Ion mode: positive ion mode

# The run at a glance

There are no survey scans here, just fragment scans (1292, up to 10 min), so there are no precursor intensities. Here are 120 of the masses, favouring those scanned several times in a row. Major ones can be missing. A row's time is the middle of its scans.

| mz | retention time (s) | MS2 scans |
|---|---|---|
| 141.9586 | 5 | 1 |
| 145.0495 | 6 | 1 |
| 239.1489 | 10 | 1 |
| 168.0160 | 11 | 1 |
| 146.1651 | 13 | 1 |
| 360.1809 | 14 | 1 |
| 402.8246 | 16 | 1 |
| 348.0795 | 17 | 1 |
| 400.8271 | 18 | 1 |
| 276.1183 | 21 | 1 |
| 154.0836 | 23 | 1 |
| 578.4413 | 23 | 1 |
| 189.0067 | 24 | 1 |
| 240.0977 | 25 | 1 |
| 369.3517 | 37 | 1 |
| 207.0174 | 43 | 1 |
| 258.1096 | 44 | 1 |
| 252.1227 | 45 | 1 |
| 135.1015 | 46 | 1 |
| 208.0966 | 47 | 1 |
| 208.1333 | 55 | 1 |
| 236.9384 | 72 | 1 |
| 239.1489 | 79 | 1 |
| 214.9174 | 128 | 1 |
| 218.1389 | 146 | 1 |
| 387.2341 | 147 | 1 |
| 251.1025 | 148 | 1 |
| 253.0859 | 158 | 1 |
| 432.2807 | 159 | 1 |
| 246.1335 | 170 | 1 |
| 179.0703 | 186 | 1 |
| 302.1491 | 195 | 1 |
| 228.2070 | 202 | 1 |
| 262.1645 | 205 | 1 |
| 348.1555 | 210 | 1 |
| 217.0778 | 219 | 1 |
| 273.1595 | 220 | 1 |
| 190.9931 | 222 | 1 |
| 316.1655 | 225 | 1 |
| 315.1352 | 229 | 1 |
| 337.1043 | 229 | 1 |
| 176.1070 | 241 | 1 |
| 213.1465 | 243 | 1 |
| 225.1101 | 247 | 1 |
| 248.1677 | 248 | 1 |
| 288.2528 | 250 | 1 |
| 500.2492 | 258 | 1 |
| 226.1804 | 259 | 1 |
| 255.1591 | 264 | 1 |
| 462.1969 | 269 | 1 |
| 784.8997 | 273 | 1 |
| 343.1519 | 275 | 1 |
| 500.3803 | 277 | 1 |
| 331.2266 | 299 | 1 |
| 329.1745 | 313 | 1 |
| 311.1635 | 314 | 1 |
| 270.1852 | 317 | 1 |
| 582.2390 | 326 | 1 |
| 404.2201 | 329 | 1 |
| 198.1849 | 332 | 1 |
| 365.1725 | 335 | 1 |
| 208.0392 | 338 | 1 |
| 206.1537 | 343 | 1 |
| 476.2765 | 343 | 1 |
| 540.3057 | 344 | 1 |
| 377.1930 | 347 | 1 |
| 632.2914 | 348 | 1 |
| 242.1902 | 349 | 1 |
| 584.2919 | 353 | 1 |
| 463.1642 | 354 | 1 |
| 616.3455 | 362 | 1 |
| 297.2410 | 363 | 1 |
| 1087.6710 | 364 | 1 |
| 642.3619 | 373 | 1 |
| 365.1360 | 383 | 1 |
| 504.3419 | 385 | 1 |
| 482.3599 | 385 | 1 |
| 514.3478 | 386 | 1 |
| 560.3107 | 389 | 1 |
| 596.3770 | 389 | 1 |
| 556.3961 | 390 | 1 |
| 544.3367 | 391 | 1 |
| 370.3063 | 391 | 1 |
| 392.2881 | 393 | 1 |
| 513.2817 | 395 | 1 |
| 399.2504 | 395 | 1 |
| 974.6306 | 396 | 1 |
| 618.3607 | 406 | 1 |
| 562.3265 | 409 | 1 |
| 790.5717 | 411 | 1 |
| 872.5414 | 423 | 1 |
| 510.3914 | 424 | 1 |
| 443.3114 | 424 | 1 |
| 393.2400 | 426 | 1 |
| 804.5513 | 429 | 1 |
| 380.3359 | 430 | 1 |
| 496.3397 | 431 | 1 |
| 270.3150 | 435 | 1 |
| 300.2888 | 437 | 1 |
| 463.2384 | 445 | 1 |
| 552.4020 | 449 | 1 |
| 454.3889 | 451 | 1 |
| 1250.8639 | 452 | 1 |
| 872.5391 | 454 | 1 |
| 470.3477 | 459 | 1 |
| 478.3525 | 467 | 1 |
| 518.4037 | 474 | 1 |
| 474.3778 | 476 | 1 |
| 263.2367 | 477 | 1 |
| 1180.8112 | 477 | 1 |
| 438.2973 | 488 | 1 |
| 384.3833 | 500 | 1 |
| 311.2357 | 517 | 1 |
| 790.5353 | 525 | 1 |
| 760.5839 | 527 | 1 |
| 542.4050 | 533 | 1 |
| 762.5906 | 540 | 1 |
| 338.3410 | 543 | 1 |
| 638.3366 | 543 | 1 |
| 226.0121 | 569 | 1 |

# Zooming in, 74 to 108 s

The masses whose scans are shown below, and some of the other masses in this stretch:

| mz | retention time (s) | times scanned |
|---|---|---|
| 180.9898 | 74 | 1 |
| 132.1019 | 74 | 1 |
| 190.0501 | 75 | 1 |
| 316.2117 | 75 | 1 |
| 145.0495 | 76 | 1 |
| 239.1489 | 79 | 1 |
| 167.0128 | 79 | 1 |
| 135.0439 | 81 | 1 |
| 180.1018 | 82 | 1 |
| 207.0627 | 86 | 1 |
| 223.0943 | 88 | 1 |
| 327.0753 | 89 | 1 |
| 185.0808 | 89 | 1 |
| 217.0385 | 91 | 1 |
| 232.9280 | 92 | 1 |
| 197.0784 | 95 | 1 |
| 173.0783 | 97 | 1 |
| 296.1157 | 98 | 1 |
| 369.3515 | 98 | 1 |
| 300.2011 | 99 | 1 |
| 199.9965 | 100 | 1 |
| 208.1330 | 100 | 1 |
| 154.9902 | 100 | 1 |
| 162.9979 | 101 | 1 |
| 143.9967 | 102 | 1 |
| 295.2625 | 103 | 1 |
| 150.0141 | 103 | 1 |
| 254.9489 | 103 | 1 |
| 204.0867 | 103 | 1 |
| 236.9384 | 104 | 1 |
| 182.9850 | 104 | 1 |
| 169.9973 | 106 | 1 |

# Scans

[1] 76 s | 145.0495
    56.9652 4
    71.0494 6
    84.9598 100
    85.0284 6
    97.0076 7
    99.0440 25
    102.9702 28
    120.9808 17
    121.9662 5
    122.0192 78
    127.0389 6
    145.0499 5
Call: Ion formula probably C6H9O4+. Much of the strong signal is not assigned to this ion.

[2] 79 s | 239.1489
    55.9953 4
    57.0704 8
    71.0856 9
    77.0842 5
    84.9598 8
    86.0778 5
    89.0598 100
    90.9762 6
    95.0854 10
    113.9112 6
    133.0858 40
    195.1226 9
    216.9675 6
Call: Likely pentaethylene glycol, OCCOCCOCCOCCOCCO (C10H22O6, [M+H]+). Estimated probability 0.74.
Assigned peaks:
m/z 57.0704 C4H9+ (loss of C6H14O6)
m/z 71.0856 C5H11+ (loss of C5H12O6)
m/z 89.0598 C4H9O2+ (piece *CCOCCO)
m/z 95.0854 C7H11+
m/z 133.0858 C6H13O3+ (piece *CCOCCOCCO)
m/z 195.1226 C8H19O5+ (loss of C2H4O)
Possible structures for C10H22O6 [M+H]+ (probability):
pentaethylene glycol, OCCOCCOCCOCCOCCO: 0.74
something else: 0.26

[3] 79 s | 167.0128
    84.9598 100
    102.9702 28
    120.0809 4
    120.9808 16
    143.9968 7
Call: Likely inorganic or metal-containing ion. Estimated probability 0.80.

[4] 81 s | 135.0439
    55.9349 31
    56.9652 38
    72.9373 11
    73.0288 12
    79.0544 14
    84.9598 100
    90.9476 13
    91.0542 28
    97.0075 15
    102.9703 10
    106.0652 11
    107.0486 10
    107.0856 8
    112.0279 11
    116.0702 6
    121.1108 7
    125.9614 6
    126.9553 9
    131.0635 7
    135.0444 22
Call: Likely calcium adduct ion: CaC2H11N2O2+. Estimated probability 0.54.

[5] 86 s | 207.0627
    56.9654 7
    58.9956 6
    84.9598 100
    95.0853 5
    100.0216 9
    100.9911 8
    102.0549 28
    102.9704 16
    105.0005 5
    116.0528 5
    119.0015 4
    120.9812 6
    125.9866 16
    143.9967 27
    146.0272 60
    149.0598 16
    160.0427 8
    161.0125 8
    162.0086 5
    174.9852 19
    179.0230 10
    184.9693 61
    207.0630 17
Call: The ion is C9H12NaO4+. This ion alone may not settle the call. Much of the strong signal is not assigned to this ion.

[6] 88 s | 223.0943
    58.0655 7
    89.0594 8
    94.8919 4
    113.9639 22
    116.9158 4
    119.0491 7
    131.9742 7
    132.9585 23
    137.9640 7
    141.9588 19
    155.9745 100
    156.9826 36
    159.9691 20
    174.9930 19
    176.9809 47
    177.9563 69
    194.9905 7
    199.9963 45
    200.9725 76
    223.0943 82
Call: Low-mass fragments fit 89.0594 C4H9O2+, 58.0655 C3H8N+.

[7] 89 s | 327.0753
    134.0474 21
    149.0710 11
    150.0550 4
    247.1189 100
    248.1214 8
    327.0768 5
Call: Ion formula probably C12H15N4O5S+. Estimated probability 0.68.
Assigned peaks:
m/z 134.0474 C7H6N2O+•
m/z 149.0710 C8H9N2O+ (loss of C4H6N2O4S)
m/z 150.0550 C8H8NO2+ (loss of C4H7N3O3S)
m/z 247.1189 C12H15N4O2+ (loss of SO3)
m/z 327.0768 C12H15N4O5S+ (precursor)

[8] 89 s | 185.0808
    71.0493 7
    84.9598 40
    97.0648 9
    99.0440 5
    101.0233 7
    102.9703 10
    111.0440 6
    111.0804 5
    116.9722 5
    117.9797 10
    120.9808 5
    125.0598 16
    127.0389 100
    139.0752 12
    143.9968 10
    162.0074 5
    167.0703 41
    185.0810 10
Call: Ion C9H13O4+, likely [M+H]+ of C9H12O4; structure open. Estimated probability 0.80.
Assigned peaks:
m/z 71.0493 C4H7O+ (loss of C5H6O3)
m/z 97.0648 C6H9O+ (loss of C3H4O3)
m/z 99.0440 C5H7O2+ (loss of C4H6O2)
m/z 101.0233 C4H5O3+ (loss of C5H8O)
m/z 111.0440 C6H7O2+ (loss of C3H6O2)
m/z 111.0804 C7H11O+ (loss of C2H2O3)
m/z 125.0598 C7H9O2+ (loss of C2H4O2)
m/z 127.0389 C6H7O3+ (loss of C3H6O)
m/z 139.0752 C8H11O2+ (loss of CH2O2)
m/z 167.0703 C9H11O3+ (loss of H2O)
m/z 185.0810 C9H13O4+ (precursor)
Possible structures (probability):
Nonane-2,4,6,8-tetraone, CC(=O)CC(=O)CC(=O)CC(C)=O as [M+H]+: 0.10
CC1(C)OC2C3COC(O3)C(O)C2O1 as [M+H-H2O]+: 0.09
CC1(C)OC2CC(=CC=O)OC2O1 as [M+H]+: 0.04
something else: 0.77

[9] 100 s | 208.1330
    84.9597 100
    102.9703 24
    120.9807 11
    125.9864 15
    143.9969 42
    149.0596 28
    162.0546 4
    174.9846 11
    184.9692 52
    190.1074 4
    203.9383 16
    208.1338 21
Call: Ion formula probably C12H18NO2+. Much of the strong signal is not assigned to this ion.

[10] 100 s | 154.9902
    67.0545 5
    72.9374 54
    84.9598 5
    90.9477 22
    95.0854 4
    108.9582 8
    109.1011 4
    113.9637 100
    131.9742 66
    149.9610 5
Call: Likely inorganic or metal-containing ion. Estimated probability 0.80.

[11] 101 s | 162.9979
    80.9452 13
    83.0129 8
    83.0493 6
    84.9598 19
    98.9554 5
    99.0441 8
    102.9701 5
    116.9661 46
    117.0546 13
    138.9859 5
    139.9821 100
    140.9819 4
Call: Likely inorganic or metal-containing ion. This scan alone may not settle the call. Estimated probability 0.78.

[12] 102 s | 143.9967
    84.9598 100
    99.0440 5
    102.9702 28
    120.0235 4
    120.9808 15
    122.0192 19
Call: Likely inorganic or metal-containing ion. Estimated probability 0.80.

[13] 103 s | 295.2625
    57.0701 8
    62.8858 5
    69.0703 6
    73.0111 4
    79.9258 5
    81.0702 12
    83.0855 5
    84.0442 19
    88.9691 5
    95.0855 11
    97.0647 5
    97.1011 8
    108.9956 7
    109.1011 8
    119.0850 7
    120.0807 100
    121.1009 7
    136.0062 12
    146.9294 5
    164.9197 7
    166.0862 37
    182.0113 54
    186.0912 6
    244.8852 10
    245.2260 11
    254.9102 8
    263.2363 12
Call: Neutral losses: CH4O to 263.2363. Low-mass fragments fit 121.1009 C9H13+, 109.1011 C8H13+, 97.1011 C7H13+, 97.0647 C6H9O+, 95.0855 C7H11+, 84.0442 C4H6NO+, 81.0702 C6H9+, 69.0703 C5H9+, 57.0701 C4H9+. Often a marker: 84.0442 (glutamate or glutamine fragment); isomers are possible.

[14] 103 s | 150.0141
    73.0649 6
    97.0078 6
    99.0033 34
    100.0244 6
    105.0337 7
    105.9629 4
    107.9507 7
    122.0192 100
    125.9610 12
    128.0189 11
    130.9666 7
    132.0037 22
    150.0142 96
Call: Neutral losses: H2O to 132.0037, CO to 122.0192.

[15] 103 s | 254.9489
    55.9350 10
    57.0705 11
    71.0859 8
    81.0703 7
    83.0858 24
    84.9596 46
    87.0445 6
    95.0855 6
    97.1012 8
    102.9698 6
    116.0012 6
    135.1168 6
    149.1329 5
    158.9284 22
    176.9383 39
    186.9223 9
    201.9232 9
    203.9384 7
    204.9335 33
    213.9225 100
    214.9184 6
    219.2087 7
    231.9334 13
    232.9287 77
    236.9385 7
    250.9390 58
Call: Likely inorganic or metal-containing ion. Estimated probability 0.80.

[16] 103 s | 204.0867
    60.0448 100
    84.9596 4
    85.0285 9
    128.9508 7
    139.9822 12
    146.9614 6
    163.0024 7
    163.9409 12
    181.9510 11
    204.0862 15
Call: Ion formula probably C8H14NO5+. This ion alone may not settle the call. Estimated probability 0.80.
Assigned peaks:
m/z 60.0448 C2H6NO+ (loss of C6H8O4)
m/z 85.0285 C4H5O2+ (loss of C4H9NO3)
m/z 204.0862 C8H14NO5+ (precursor)

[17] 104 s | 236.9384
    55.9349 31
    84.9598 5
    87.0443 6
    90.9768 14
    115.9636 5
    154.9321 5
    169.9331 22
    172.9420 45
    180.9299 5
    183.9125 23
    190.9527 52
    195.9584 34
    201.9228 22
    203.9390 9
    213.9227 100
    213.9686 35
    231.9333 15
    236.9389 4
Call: Likely inorganic or metal-containing ion. Estimated probability 0.80.

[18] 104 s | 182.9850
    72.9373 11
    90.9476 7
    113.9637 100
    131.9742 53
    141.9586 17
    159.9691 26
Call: Likely inorganic or metal-containing ion. Estimated probability 0.80.

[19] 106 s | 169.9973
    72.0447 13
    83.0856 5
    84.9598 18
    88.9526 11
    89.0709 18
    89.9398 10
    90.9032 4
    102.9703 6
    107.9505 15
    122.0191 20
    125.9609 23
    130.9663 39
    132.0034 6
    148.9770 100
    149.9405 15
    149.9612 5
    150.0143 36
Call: Likely inorganic or metal-containing ion. Estimated probability 0.80.

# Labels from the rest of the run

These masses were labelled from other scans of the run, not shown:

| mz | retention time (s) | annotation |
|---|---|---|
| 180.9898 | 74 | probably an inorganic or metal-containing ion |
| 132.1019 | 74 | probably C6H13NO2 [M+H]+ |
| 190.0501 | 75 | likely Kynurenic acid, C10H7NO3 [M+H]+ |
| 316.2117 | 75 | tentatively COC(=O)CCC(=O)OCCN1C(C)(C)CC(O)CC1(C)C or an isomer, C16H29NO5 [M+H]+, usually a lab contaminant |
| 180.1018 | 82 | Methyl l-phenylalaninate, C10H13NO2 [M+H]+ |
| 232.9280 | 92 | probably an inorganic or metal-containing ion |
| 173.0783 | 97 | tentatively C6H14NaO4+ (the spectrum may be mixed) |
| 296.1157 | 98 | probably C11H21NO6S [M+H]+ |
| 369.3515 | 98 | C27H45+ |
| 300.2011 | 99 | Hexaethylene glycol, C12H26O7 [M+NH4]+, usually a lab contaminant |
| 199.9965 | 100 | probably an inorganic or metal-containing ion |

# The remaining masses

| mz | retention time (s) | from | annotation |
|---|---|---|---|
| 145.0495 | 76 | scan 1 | tentatively C6H9O4+ (the spectrum may be mixed) |
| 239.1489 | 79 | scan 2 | likely pentaethylene glycol, C10H22O6 [M+H]+, usually a lab contaminant |
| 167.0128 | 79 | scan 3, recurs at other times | probably an inorganic or metal-containing ion (perhaps background, or a peak's tail) |
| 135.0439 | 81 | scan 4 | probably a calcium adduct ion |
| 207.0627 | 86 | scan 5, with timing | probably [M+Na]+ of the molecule that gives 185.0808 (C9H12O4) |
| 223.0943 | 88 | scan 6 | unknown |
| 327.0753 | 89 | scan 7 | tentatively C12H15N4O5S+ |
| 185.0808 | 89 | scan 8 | probably C9H12O4 [M+H]+ |
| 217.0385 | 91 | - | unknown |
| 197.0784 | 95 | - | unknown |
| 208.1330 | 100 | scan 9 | tentatively C12H18NO2+ (the spectrum may be mixed) |
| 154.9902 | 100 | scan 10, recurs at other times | probably an inorganic or metal-containing ion (perhaps background, or a peak's tail) |
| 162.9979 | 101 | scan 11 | probably an inorganic or metal-containing ion |
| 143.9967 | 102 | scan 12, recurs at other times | probably an inorganic or metal-containing ion (perhaps background, or a peak's tail) |
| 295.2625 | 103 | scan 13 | unknown |
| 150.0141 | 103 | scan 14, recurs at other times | unknown (perhaps background, or a peak's tail) |
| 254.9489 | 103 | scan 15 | probably an inorganic or metal-containing ion |
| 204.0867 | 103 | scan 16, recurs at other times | tentatively C8H14NO5+ (perhaps background, or a peak's tail) |
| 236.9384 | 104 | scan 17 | probably an inorganic or metal-containing ion |
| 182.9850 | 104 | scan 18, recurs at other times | probably an inorganic or metal-containing ion (perhaps background, or a peak's tail) |
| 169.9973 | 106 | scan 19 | probably an inorganic or metal-containing ion |

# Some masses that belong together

- At 89 s, 2 masses probably come from one molecule, C9H12O4: 185.0808 [M+H]+ and 207.0627 [M+Na]+.